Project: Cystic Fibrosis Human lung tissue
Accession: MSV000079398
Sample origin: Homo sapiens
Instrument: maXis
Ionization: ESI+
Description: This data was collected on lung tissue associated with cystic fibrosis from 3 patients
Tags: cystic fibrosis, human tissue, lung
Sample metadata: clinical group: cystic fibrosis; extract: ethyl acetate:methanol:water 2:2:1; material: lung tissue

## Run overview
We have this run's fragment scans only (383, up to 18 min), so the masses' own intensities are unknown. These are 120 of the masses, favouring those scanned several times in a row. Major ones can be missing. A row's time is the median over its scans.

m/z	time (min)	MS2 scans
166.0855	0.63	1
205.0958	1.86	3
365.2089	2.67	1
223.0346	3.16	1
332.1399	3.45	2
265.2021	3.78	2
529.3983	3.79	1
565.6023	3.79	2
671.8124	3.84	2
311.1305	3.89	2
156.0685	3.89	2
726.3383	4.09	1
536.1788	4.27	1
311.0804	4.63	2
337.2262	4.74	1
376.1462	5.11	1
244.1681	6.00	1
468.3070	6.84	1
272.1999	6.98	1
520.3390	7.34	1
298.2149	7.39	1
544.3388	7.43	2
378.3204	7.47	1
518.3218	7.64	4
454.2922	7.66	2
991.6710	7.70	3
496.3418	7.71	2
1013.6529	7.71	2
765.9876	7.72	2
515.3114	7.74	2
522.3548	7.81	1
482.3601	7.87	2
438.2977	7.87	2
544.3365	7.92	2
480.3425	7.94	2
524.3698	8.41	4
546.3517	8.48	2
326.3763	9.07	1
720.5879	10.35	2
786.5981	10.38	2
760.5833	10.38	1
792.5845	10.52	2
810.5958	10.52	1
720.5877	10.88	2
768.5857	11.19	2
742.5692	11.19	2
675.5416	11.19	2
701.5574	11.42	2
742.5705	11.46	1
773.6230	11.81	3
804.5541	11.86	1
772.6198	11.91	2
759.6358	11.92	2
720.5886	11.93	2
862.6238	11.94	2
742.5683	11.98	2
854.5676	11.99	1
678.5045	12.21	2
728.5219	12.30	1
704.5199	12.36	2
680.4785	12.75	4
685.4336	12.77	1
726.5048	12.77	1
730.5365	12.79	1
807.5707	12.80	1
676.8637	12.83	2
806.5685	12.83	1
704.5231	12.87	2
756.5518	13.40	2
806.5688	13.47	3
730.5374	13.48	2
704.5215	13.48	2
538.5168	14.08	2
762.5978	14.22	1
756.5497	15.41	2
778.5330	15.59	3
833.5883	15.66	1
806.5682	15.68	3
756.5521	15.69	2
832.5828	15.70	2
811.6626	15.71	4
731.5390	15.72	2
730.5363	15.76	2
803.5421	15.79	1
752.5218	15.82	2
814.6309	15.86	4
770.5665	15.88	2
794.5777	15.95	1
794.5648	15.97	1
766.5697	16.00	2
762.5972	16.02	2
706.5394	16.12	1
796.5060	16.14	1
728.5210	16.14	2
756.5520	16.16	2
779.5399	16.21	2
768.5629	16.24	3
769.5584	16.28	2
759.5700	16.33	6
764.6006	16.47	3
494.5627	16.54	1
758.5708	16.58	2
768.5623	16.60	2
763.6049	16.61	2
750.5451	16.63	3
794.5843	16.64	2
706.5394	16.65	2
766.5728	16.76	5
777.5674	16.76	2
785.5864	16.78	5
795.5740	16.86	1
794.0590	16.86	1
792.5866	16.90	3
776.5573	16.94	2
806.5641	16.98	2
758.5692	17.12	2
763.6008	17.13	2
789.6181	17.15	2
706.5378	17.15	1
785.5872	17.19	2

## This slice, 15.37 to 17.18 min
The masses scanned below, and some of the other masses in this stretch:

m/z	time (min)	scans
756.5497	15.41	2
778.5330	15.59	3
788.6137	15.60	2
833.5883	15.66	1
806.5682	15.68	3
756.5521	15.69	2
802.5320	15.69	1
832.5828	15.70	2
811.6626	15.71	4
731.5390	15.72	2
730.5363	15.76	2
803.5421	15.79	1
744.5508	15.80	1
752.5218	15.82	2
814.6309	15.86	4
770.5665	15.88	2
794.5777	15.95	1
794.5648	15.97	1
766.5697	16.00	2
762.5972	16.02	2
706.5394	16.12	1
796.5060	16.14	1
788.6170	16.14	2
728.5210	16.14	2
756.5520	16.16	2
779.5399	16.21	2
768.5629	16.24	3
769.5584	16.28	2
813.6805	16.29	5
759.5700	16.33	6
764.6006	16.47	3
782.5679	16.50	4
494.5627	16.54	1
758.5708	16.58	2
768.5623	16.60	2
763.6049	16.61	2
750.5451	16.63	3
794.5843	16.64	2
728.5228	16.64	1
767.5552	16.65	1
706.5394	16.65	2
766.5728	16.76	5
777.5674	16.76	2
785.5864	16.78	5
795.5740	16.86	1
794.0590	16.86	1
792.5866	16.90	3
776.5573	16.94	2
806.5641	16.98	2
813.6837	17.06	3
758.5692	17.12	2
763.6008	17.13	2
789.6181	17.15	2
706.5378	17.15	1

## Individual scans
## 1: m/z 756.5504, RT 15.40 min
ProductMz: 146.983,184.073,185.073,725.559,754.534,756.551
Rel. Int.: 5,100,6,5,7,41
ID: Likely formula C42H78NO8P ([M+H]+, ion C42H79NO8P+).

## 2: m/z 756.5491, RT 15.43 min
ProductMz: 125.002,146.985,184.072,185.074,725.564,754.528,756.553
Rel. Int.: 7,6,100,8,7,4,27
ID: Likely formula C42H78NO8P ([M+H]+, ion C42H79NO8P+).

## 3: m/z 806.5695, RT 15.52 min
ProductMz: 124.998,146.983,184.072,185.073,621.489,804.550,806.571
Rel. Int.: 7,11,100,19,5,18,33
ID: Likely formula C46H80NO8P ([M+H]+, ion C46H81NO8P+).

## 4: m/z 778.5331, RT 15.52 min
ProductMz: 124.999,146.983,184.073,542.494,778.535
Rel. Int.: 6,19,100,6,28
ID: Likely formula C44H76NO8P ([M+H]+, ion C44H77NO8P+).
Peak assignments: 542.494 = C36H64NO2+; 778.535 = C44H77NO8P+ precursor

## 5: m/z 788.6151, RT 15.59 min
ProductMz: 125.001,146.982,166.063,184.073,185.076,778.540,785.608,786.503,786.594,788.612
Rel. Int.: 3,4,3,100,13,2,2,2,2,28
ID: Likely formula C44H86NO8P ([M+H]+, ion C44H87NO8P+).

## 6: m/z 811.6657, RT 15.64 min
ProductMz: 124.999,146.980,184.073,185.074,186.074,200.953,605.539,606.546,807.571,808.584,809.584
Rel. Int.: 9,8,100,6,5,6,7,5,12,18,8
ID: Likely formula C47H91N2O6P ([M+H]+, ion C47H92N2O6P+).

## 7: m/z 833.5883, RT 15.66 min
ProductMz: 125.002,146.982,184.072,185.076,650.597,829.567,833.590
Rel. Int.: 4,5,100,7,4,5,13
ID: Likely the lipid PC 40:7 (C48H82NO8P, [M+H]+). What was isolated is the M+1 isotope of that ion.

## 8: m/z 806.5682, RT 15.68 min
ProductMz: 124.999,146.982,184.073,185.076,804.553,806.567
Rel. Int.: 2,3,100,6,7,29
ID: Likely formula C46H80NO8P ([M+H]+, ion C46H81NO8P+). Class: Glycerophospholipids.

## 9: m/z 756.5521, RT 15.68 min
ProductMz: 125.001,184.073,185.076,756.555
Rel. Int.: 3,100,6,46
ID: Lipid: PC 34:3 (C42H78NO8P, [M+H]+). Sum composition; the individual chains are not resolved.

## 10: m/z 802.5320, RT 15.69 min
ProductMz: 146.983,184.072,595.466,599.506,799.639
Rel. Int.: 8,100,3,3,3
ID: Likely the lipid PC 38:8 (C46H76NO8P, [M+H]+).

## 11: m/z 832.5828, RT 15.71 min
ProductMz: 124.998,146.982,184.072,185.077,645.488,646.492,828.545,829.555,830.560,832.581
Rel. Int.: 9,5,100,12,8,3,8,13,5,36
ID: Composition C46H84NNaO8P+; not identified further. Class: Glycerophospholipids. Another ion of the same compound would help confirm this.

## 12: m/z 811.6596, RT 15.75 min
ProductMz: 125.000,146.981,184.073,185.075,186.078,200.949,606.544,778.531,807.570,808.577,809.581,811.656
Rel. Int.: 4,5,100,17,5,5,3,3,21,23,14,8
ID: Likely formula C47H91N2O6P ([M+H]+, ion C47H92N2O6P+). Class: Sphingolipids.

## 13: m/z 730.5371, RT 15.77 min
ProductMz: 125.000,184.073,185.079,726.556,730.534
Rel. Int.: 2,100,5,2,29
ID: [M+H]+ of PC 32:2, C40H76NO8P (rule-based lipid annotation). Only the total of carbons and double bonds is known.

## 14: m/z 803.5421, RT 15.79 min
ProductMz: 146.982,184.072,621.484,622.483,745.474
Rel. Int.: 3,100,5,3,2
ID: A weak lead: PC 38:8, C46H76NO8P, [M+H]+. What was isolated is the M+1 isotope of that ion.

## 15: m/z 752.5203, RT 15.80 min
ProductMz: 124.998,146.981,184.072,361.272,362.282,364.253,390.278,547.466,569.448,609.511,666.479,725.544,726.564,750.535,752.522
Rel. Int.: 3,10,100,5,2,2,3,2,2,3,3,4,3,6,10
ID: Comes out with scan 13, and the two masses fit one molecule, C40H76NO8P, as [M+H]+ there and [M+Na]+ here. From this scan alone: Likely formula C42H74NO8P ([M+H]+, ion C42H75NO8P+). This scan alone may not settle the call.
Peak assignments: 361.272 = C23H37O3+; 752.522 = C42H75NO8P+ precursor

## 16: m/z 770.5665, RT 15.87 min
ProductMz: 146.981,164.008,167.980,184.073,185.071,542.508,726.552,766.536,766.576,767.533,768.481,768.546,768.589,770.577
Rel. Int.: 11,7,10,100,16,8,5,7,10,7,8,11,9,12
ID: Ion formula probably C43H81NO8P+.

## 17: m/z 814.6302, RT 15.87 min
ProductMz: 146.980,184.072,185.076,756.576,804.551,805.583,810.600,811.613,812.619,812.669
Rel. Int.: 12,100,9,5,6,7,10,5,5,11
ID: Likely formula C46H88NO8P ([M+H]+, ion C46H89NO8P+).

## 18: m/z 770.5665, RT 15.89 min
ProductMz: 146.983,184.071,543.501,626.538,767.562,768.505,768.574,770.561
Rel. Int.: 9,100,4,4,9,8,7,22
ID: Composition C43H81NO8P+; not identified further.

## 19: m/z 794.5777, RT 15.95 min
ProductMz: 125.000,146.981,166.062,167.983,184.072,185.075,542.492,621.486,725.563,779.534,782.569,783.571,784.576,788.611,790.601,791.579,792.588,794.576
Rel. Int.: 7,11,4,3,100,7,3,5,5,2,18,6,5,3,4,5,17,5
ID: A weak lead: PC 34:1;O2, C42H82NO10P, [M+H]+. What was isolated is the M+2 isotope of that ion.

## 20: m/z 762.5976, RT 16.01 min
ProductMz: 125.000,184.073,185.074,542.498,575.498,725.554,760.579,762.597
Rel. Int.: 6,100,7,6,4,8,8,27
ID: [M+H]+ of PC 34:0, C42H84NO8P (rule-based lipid annotation). Sum composition; the individual chains are not resolved.

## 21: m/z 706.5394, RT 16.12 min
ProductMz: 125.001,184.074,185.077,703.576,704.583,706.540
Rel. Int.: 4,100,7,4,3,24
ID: [M+H]+ of PC 30:0, C38H76NO8P (rule-based lipid annotation). Sum composition; the individual chains are not resolved.

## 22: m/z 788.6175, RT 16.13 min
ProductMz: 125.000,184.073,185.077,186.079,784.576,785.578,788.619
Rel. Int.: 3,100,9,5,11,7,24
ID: [M+H]+ of PC 36:1, C44H86NO8P (rule-based lipid annotation).

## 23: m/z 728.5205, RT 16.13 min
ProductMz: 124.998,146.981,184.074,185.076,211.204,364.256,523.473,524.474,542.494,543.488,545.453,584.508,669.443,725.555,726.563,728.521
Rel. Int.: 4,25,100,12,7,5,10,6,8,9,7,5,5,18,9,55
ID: Appears at about the same time as scan 21, and together they fit one molecule, C38H76NO8P, as [M+H]+ there and [M+Na]+ here. So this ion is probably C38H76NNaO8P+.
Peak assignments: 211.204 = C14H27O+; 543.488 = C33H68O3P+; 669.443 = C35H67NaO8P+ loss of C3H9N; 728.521 = C38H76NNaO8P+ precursor

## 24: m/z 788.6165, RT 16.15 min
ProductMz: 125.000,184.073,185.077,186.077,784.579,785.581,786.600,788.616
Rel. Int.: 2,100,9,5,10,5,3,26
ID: phosphatidylcholine; PC 36:1; C44H86NO8P; [M+H]+.

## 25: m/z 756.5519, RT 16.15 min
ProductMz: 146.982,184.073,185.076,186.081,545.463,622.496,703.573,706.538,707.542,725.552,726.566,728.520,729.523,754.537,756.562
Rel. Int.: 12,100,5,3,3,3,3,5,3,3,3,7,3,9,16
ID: Lipid PC 34:3 (C42H78NO8P, [M+H]+); chains and positions are not fixed.
Peak assignments: 706.538 = C38H77NO8P+ loss of C4H2; 728.520 = C40H75NO8P+ loss of C2H4; 756.562 = C42H79NO8P+ precursor

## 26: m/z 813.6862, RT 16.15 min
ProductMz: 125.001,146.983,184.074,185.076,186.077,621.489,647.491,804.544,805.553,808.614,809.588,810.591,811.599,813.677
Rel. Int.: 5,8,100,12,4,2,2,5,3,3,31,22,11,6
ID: Likely formula C47H93N2O6P ([M+H]+, ion C47H94N2O6P+). Class: Sphingolipids.

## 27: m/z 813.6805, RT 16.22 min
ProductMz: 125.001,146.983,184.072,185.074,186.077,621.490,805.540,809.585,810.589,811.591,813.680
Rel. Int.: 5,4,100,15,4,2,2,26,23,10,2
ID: Likely formula C47H93N2O6P ([M+H]+, ion C47H94N2O6P+).

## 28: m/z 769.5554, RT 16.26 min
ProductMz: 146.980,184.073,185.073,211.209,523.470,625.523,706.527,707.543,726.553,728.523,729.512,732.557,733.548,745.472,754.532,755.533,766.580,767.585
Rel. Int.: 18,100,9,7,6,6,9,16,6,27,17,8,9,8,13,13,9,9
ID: Ion formula probably C43H79NO8P+.

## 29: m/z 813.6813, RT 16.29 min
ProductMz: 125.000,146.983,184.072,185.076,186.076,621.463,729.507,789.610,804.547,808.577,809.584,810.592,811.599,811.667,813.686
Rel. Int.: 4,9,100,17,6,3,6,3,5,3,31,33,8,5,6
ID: Likely formula C47H93N2O6P ([M+H]+, ion C47H94N2O6P+).

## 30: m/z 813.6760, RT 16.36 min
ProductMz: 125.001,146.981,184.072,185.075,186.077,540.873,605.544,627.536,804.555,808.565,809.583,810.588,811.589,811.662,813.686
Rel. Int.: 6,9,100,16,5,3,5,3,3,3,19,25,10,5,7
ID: Composition C47H94N2O6P+; not identified further.

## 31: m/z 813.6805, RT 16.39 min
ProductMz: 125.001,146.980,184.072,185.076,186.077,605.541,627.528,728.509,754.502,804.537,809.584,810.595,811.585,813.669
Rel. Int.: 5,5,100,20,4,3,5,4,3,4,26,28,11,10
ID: Likely formula C47H93N2O6P ([M+H]+, ion C47H94N2O6P+). Class: Sphingolipids.

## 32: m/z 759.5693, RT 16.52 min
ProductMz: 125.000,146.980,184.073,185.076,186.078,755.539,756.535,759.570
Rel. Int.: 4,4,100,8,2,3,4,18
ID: Likely the lipid PC 34:2 (C42H80NO8P, [M+H]+). What was isolated is the M+1 isotope of that ion.

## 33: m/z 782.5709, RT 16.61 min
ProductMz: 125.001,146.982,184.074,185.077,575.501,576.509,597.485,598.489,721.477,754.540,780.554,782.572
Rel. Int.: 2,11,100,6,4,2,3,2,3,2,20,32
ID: Ion formula probably C44H81NO8P+.

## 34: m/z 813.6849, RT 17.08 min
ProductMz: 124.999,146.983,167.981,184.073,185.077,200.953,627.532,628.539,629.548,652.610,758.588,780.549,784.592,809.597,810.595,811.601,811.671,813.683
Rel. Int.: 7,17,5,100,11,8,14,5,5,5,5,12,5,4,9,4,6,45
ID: Likely formula C47H93N2O6P ([M+H]+, ion C47H94N2O6P+).

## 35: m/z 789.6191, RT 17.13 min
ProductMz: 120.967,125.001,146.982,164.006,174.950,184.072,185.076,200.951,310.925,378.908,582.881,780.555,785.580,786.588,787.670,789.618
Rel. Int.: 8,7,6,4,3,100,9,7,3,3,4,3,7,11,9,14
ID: Likely the lipid PC 36:1 (C44H86NO8P, [M+H]+). What was isolated is the M+1 isotope of that ion.

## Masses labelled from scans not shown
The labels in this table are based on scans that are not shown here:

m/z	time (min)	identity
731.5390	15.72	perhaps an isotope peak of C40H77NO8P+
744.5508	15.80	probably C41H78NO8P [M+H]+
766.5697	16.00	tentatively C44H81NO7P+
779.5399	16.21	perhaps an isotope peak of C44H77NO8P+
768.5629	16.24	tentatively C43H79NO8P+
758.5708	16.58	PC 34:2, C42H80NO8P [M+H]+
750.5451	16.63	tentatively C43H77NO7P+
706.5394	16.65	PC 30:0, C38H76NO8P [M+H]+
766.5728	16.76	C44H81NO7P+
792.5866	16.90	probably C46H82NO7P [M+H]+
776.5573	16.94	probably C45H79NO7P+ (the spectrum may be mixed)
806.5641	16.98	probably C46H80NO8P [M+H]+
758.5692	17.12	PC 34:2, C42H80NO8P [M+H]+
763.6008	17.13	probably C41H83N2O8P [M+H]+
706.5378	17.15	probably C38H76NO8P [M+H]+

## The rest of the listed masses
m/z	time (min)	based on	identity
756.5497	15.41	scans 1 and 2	probably C42H78NO8P [M+H]+
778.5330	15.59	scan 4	probably C44H76NO8P [M+H]+
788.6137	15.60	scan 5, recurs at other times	probably C44H86NO8P [M+H]+ (perhaps background, or a peak's tail)
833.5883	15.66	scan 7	perhaps an isotope peak of C48H83NO8P+
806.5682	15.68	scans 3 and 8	probably C46H80NO8P [M+H]+
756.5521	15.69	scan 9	PC 34:3, C42H78NO8P [M+H]+
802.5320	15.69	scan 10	likely PC 38:8, C46H76NO8P [M+H]+
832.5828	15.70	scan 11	probably C46H84NNaO8P+
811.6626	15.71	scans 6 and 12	probably C47H91N2O6P [M+H]+
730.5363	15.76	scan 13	PC 32:2, C40H76NO8P [M+H]+
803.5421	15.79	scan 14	perhaps an isotope peak of C46H77NO8P+
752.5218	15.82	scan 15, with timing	probably C42H74NO8P [M+H]+, though it may just be [M+Na]+ of the molecule that gives 730.5363 (PC 32:2)
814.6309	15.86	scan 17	probably C46H88NO8P [M+H]+
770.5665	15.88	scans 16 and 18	tentatively C43H81NO8P+
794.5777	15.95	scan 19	perhaps an isotope peak of C42H83NO10P+
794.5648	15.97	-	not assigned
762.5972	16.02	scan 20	PC 34:0, C42H84NO8P [M+H]+
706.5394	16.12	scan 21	PC 30:0, C38H76NO8P [M+H]+
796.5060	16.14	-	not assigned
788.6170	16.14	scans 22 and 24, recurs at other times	PC 36:1, C44H86NO8P [M+H]+ (perhaps background, or a peak's tail)
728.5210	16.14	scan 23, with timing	probably [M+Na]+ of the molecule that gives 706.5394 (PC 30:0)
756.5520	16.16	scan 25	PC 34:3, C42H78NO8P [M+H]+
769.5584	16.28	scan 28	perhaps an isotope peak of C43H79NO8P+
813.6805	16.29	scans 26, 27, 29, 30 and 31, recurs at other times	probably C47H93N2O6P [M+H]+ (perhaps background, or a peak's tail)
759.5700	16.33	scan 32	perhaps an isotope peak of C42H81NO8P+
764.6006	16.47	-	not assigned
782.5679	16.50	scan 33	tentatively C44H81NO8P+
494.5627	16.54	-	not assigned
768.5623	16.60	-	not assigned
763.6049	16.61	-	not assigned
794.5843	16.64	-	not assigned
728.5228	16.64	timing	probably [M+Na]+ of the molecule that gives 706.5394 (PC 30:0)
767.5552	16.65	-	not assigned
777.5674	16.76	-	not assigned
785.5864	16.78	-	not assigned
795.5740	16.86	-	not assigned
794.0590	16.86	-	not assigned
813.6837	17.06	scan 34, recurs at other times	probably C47H93N2O6P [M+H]+ (perhaps background, or a peak's tail)
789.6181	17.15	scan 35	perhaps an isotope peak of C44H87NO8P+

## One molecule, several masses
- At 16.12 min, 2 masses probably come from one molecule, PC 30:0 (C38H76NO8P): 706.5394 [M+H]+ and 728.5210 [M+Na]+.
- At 16.65 min, 2 masses probably come from one molecule, PC 30:0 (C38H76NO8P): 706.5394 [M+H]+ and 728.5228 [M+Na]+.